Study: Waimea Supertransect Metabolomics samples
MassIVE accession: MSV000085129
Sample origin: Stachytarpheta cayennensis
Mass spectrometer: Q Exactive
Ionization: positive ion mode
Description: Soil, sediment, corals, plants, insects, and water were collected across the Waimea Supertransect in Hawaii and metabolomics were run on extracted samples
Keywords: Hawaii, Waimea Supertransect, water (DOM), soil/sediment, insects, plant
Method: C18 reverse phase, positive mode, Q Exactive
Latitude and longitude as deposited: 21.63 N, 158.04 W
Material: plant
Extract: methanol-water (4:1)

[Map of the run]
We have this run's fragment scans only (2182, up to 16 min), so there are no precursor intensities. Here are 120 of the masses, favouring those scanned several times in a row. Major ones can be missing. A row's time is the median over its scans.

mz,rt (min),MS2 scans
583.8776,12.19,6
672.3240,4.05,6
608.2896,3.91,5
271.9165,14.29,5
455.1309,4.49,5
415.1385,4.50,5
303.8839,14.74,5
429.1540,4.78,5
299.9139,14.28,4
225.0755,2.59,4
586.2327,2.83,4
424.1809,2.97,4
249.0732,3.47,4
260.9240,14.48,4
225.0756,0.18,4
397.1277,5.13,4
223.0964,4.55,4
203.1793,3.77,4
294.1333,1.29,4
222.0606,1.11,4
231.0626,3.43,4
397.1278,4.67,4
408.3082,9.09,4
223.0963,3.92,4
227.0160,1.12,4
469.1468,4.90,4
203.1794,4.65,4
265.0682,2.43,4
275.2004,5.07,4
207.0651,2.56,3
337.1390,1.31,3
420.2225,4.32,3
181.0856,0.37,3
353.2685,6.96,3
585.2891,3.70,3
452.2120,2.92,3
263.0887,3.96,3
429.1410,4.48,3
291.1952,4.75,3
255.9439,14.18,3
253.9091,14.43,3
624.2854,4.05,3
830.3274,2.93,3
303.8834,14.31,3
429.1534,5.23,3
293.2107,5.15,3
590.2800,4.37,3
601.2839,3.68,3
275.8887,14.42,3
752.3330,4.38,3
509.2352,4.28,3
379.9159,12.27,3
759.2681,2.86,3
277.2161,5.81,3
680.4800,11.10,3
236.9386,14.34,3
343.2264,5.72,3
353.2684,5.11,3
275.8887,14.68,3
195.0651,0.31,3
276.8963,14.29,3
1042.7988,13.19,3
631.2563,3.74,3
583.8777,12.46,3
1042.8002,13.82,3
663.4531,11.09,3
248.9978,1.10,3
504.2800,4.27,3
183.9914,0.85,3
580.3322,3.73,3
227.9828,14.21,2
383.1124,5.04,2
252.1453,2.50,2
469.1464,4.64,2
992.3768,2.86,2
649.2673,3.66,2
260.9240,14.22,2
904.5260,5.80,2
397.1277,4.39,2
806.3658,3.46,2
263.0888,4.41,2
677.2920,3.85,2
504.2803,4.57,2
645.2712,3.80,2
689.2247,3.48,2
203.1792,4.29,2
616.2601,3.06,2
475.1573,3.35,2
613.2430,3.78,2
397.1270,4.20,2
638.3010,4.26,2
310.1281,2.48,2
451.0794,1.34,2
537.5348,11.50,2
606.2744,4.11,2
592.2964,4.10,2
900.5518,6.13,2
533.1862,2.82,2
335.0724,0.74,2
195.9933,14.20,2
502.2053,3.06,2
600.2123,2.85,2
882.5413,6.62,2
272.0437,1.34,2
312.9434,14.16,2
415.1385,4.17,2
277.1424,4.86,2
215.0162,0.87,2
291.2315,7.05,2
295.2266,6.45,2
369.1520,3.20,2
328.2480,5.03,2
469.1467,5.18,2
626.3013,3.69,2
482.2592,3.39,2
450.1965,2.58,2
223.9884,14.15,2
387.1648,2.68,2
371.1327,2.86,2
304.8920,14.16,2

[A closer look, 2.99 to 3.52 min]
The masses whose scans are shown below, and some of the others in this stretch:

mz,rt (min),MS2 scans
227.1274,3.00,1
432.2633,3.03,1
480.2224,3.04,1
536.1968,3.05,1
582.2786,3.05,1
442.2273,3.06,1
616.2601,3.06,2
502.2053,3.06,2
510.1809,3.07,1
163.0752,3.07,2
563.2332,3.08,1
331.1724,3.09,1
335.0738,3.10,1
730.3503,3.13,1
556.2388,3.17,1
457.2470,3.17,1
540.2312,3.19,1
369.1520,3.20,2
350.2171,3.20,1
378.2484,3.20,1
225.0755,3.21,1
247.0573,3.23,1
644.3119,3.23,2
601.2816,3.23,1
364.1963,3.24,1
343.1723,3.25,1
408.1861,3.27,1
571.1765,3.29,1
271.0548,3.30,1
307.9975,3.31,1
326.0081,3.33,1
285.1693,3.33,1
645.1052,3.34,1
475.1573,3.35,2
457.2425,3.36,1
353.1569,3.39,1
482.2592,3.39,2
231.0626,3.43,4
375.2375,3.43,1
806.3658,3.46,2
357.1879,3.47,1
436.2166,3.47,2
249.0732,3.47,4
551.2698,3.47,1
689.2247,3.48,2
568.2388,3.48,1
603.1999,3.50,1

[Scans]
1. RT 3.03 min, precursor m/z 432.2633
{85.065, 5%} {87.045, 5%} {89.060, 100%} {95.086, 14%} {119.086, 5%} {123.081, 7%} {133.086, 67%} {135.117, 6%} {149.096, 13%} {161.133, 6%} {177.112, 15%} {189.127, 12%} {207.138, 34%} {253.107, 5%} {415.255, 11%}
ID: Fragments with one fitting formula: 161.133 C12H17+, 149.096 C10H13O+, 135.117 C10H15+, 133.086 C6H13O3+, 123.081 C8H11O+, 95.086 C7H11+, 89.060 C4H9O2+, 85.065 C5H9O+.

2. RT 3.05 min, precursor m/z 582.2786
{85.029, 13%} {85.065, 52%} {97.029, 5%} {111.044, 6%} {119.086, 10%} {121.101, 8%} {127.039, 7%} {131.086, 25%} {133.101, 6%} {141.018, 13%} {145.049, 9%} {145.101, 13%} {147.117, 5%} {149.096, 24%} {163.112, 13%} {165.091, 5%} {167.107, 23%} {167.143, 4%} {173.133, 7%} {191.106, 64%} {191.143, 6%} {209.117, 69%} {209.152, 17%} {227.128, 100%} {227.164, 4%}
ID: Fragments with one fitting formula: 173.133 C13H17+, 163.112 C11H15O+, 149.096 C10H13O+, 145.101 C11H13+, 133.101 C10H13+, 131.086 C10H11+, 127.039 C6H7O3+, 121.101 C9H13+, 119.086 C9H11+, 111.044 C6H7O2+, 97.029 C5H5O2+, 85.065 C5H9O+, 85.029 C4H5O2+.

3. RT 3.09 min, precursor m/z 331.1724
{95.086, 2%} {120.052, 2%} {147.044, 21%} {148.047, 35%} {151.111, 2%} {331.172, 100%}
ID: Best ion formula, uncertain: C14H28NaO7+. Another ion of the same compound would help confirm this.

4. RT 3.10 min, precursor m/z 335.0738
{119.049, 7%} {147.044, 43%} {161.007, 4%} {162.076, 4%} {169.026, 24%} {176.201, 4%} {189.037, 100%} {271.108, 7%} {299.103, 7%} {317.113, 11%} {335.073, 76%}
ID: Best ion formula, uncertain: C14H16NaO8+. (p = 0.85).
Fragment ions:
119.049 = C8H7O+
147.044 = C9H7O2+
161.007 = C3H6NaO6+
169.026 = C9H6NaO2+
189.037 = C5H10NaO6+
335.073 = precursor

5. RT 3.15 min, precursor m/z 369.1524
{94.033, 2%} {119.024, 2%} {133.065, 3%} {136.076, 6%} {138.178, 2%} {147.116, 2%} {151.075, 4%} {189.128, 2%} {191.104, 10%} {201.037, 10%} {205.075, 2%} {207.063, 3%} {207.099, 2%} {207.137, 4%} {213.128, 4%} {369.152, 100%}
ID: Best ion formula, uncertain: C16H26NaO8+. A better scan would help confirm this. (p = 0.80).
Fragment ions:
133.065 = C9H9O+
147.116 = C11H15+
151.075 = C9H11O2+
189.128 = C13H17O+
191.104 = C10H16NaO2+
201.037 = C6H10NaO6+
207.063 = C9H12NaO4+
207.099 = C10H16NaO3+
207.137 = C13H19O2+
213.128 = C15H17O+
369.152 = precursor

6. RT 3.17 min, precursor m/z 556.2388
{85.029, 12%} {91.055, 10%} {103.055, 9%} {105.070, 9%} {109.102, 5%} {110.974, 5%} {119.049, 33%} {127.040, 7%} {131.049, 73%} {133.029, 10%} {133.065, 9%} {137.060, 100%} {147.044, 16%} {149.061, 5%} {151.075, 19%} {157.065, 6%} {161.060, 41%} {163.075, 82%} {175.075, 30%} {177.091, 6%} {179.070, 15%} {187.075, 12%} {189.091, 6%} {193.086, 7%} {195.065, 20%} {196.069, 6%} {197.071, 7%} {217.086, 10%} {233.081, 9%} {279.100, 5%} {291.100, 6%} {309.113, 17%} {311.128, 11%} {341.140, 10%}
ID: Tentatively COc1cc(C(OC2OC(CO)C(O)C(O)C2O)C(CO)Oc2ccc(C=CCO)cc2OC)ccc1O or a related isomer (C26H34O12, [M+NH4]+). (p = 0.53).
Fragment ions:
85.029 = C4H5O2+
91.055 = C7H7+
103.055 = C8H7+
105.070 = C8H9+
109.102 = C8H13+
119.049 = C8H7O+
131.049 = C9H7O+
133.029 = C8H5O2+
133.065 = C9H9O+
137.060 = C8H9O2+
147.044 = C9H7O2+
149.061 = C9H9O2+
151.075 = C9H11O2+
157.065 = C11H9O+
161.060 = C10H9O2+
163.075 = C10H11O2+
175.075 = C11H11O2+
177.091 = C11H13O2+
179.070 = C10H11O3+
187.075 = C12H11O2+
189.091 = C12H13O2+
193.086 = C11H13O3+
195.065 = C10H11O4+
217.086 = C13H13O3+
233.081 = C13H13O4+

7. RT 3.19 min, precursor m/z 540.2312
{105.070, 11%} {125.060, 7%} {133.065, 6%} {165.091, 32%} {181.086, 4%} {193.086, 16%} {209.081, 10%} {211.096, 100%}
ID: Fragments with one fitting formula: 125.060 C7H9O2+, 105.070 C8H9+.

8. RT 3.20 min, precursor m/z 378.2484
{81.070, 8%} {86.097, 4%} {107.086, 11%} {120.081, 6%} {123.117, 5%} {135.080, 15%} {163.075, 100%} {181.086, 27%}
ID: Tentative formulas, best first: C18H36NO7+ 0.83. If right, neutral C18H32O7, [M+NH4]+. If C18H36NO7+: fragments: 181.086 C10H13O3+, 163.075 C10H11O2+, 135.080 C9H11O+, 123.117 C9H15+, 107.086 C8H11+, 81.070 C6H9+.

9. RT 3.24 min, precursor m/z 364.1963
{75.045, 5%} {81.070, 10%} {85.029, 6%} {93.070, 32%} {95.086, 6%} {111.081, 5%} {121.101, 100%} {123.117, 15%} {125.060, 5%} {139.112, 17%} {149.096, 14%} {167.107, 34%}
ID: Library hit: [(2S,3R,4S,5S,6R)-3,4,5-trihydroxy-6-(hydroxymethyl)oxan-2-yl] (2E,6E)-8-hydroxy-2,6-dimethylocta-2,6-dienoate; C16H26O8; [M+NH4]+; C(=O)(OC1OC(CO)C(O)C(O)C1O)C(C)=CCCC(C)=CCO. Regioisomers cannot be ruled out by MS2.
Fragment ions:
75.045 = C3H7O2+
81.070 = C6H9+
85.029 = C4H5O2+
93.070 = C7H9+
95.086 = C7H11+
111.081 = C7H11O+
121.101 = C9H13+
123.117 = C9H15+
125.060 = C7H9O2+
139.112 = C9H15O+
149.096 = C10H13O+
167.107 = C10H15O2+

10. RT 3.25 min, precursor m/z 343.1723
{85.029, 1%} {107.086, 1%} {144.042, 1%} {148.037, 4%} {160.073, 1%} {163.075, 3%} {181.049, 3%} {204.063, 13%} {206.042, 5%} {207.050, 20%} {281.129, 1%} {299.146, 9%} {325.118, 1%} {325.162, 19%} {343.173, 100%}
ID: Precursor loses H2O to 325.162. Tentative formulas, best first: C15H28NaO7+ 0.69. If right, neutral C15H28O7, [M+Na]+. If C15H28NaO7+: assigned product ions: 325.162 C15H26NaO6+, 299.146 C13H24NaO6+, 207.050 C7H11O7+, 181.049 C9H9O4+, 163.075 C10H11O2+, 107.086 C8H11+, 85.029 C4H5O2+.

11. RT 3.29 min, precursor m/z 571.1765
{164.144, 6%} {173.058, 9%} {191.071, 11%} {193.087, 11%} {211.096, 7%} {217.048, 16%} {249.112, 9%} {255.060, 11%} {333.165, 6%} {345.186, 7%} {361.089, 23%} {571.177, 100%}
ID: Ion C27H32NaO12+, likely [M+Na]+ of C27H32O12; structure open. A better scan would help confirm this. (p = 0.72).
Fragment ions:
173.058 = C9H10NaO2+
191.071 = C11H11O3+
193.087 = C11H13O3+
211.096 = C11H15O4+
217.048 = C10H10NaO4+
249.112 = C14H17O4+
345.186 = C24H25O2+
361.089 = C16H18NaO8+
571.177 = precursor

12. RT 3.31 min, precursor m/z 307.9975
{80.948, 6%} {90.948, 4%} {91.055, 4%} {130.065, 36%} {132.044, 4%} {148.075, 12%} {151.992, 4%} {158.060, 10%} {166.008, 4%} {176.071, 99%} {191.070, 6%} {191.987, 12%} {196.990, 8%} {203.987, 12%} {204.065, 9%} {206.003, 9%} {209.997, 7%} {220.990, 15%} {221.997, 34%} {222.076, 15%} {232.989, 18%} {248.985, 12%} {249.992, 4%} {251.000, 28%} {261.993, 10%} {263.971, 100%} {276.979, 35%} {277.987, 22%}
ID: Precursor loses CH2O to 277.987, C3H2O3 to 221.997.

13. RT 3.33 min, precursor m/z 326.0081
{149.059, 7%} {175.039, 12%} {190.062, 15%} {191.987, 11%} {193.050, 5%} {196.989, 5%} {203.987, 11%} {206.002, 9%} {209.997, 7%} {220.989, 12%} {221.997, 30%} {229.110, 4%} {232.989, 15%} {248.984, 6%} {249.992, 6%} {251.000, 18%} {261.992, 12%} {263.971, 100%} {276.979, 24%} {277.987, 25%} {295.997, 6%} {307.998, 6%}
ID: Reads as metal adduct ion. (p = 0.72)

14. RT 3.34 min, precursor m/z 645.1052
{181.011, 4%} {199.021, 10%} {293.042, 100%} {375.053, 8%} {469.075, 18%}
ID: Tentatively O=C(O)C1OC(Oc2cc3oc(-c4ccccc4)cc(=O)c3c(O)c2OC2OC(C(=O)O)C(O)C(O)C2O)C(O)C(O)C1O or a related isomer (C27H26O17, [M+Na]+). (p = 0.50).
Fragment ions:
181.011 = C6H6NaO5+
199.021 = C6H8NaO6+
293.042 = C15H10NaO5+
375.053 = C12H16NaO12+
469.075 = C21H18NaO11+

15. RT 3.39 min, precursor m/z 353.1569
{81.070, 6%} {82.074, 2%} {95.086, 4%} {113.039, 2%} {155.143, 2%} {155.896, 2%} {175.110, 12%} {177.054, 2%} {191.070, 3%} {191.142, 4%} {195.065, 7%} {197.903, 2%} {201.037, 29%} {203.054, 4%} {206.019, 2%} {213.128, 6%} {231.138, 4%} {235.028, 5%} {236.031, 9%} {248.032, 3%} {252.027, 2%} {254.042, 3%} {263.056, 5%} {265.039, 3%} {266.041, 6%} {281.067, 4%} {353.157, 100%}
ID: Best ion formula, uncertain: C16H26NaO7+. (p = 0.80).
Fragment ions:
81.070 = C6H9+
95.086 = C7H11+
113.039 = C9H5+
155.143 = C10H19O+
175.110 = C10H16NaO+
177.054 = C10H9O3+
191.070 = C11H11O3+
191.142 = C13H19O+
195.065 = C10H11O4+
201.037 = C6H10NaO6+
213.128 = C15H17O+
231.138 = C15H19O2+
353.157 = precursor

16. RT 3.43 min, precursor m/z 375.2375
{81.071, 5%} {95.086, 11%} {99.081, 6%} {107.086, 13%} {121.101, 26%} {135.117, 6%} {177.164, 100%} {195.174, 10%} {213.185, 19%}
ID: Tentatively Tsangane L 3-glucoside, CC1=C(CCC(C)O)C(C)(C)CC(OC2OC(CO)C(O)C(O)C2O)C1 or a related isomer (C19H34O7, [M+H]+). (p = 0.65). Likely class: Prenol lipids.
Possible structures for C19H34O7 [M+H]+ (probability):
Tsangane L 3-glucoside, CC1=C(CCC(C)O)C(C)(C)CC(OC2OC(CO)C(O)C(O)C2O)C1: 0.34
CC1=C(CCC(C)OC2OC(CO)C(O)C(O)C2O)C(C)(C)CC(O)C1: 0.12
other: 0.54
Fragment ions:
81.071 = C6H9+
95.086 = C7H11+
99.081 = C6H11O+
107.086 = C8H11+
121.101 = C9H13+
135.117 = C10H15+
177.164 = C13H21+
195.174 = C13H23O+
213.185 = C13H25O2+

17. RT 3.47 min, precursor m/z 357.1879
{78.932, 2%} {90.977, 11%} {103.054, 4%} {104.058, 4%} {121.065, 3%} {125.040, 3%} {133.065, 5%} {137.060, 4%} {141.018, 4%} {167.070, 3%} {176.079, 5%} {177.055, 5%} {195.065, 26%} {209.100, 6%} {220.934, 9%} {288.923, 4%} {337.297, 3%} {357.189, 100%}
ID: Fragments with one fitting formula: 141.018 C6H5O4+, 137.060 C8H9O2+, 121.065 C8H9O+, 103.054 C8H7+.

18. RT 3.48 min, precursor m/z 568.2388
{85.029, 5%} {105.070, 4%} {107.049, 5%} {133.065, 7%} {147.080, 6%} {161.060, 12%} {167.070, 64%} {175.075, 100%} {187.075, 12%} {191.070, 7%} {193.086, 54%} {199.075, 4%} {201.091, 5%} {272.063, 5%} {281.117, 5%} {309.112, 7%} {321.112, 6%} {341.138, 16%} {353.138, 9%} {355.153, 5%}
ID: Tentatively COc1cc(C2Oc3c(OC)cc(C=CCO)cc3C2COC2OC(CO)C(O)C(O)C2O)cc(OC)c1O or a related isomer (C27H34O12, [M+NH4]+). (p = 0.52). Likely class: 2-arylbenzofuran flavonoids.
Fragment ions:
85.029 = C4H5O2+
105.070 = C8H9+
107.049 = C7H7O+
133.065 = C9H9O+
147.080 = C10H11O+
161.060 = C10H9O2+
167.070 = C9H11O3+
175.075 = C11H11O2+
187.075 = C12H11O2+
191.070 = C11H11O3+
193.086 = C11H13O3+
199.075 = C13H11O2+
201.091 = C13H13O2+
281.117 = C18H17O3+
309.112 = C19H17O4+
341.138 = C20H21O5+
355.153 = C21H23O5+

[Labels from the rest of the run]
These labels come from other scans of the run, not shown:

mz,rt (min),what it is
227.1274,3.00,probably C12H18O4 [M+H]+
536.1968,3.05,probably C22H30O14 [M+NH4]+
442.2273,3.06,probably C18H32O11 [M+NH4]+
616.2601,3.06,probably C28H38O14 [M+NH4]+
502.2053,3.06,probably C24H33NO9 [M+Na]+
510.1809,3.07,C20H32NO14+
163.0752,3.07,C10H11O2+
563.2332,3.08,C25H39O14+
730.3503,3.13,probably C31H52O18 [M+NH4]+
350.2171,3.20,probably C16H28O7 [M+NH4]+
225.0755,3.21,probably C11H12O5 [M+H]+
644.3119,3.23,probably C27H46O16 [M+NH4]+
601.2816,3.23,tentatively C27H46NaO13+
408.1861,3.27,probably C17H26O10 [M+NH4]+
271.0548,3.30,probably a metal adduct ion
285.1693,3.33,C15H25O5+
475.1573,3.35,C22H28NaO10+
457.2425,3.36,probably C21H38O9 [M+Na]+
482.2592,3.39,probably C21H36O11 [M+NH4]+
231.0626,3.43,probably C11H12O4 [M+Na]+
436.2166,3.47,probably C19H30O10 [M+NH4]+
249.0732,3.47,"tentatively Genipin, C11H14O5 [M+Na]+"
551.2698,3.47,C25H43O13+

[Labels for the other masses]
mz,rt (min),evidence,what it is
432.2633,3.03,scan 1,not assigned
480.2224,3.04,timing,probably [M+H]+ of the molecule that gives 502.2053 (C24H33NO9)
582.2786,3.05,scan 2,not assigned
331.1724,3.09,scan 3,tentatively C14H28NaO7+
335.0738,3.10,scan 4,tentatively C14H16NaO8+
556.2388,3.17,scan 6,"tentatively COc1cc(C(OC2OC(CO)C(O)C(O)C2O)C(CO)Oc2ccc(C=CCO)cc2OC)ccc1O or an isomer, C26H34O12 [M+NH4]+"
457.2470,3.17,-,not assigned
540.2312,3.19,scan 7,not assigned
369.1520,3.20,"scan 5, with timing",probably [M+Na]+ of the molecule that gives 364.1963 (C16H26O8)
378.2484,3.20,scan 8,not assigned
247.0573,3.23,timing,probably [M+Na]+ of the molecule that gives 225.0755 (C11H12O5)
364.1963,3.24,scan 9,"putatively [(2S,3R,4S,5S,6R)-3,4,5-trihydroxy-6-(hydroxymethyl)oxan-2-yl] (2E,6E)-8-hydroxy-2,6-dimethylocta-2,6-dienoate or an isomer, C16H26O8 [M+NH4]+"
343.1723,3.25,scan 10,not assigned
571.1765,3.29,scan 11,probably C27H32O12 [M+Na]+
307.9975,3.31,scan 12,not assigned
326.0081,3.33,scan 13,probably a metal adduct ion
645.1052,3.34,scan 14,"tentatively O=C(O)C1OC(Oc2cc3oc(-c4ccccc4)cc(=O)c3c(O)c2OC2OC(C(=O)O)C(O)C(O)C2O)C(O)C(O)C1O or an isomer, C27H26O17 [M+Na]+"
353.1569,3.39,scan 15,tentatively C16H26NaO7+
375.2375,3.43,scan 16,"tentatively Tsangane L 3-glucoside or an isomer, C19H34O7 [M+H]+"
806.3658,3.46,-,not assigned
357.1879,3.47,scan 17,not assigned
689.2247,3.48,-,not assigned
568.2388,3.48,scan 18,"tentatively COc1cc(C2Oc3c(OC)cc(C=CCO)cc3C2COC2OC(CO)C(O)C(O)C2O)cc(OC)c1O or an isomer, C27H34O12 [M+NH4]+"
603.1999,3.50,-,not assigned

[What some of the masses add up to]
- At 3.06 min, 2 masses probably come from one molecule, C24H33NO9: 502.2053 [M+Na]+ and 480.2224 [M+H]+.
- At 3.21 min, 2 masses probably come from one molecule, C11H12O5: 225.0755 [M+H]+ and 247.0573 [M+Na]+.
- At 3.24 min, 2 masses probably come from one molecule, putatively [(2S,3R,4S,5S,6R)-3,4,5-trihydroxy-6-(hydroxymethyl)oxan-2-yl] (2E,6E)-8-hydroxy-2,6-dimethylocta-2,6-dienoate or an isomer (C16H26O8): 364.1963 [M+NH4]+ and 369.1520 [M+Na]+.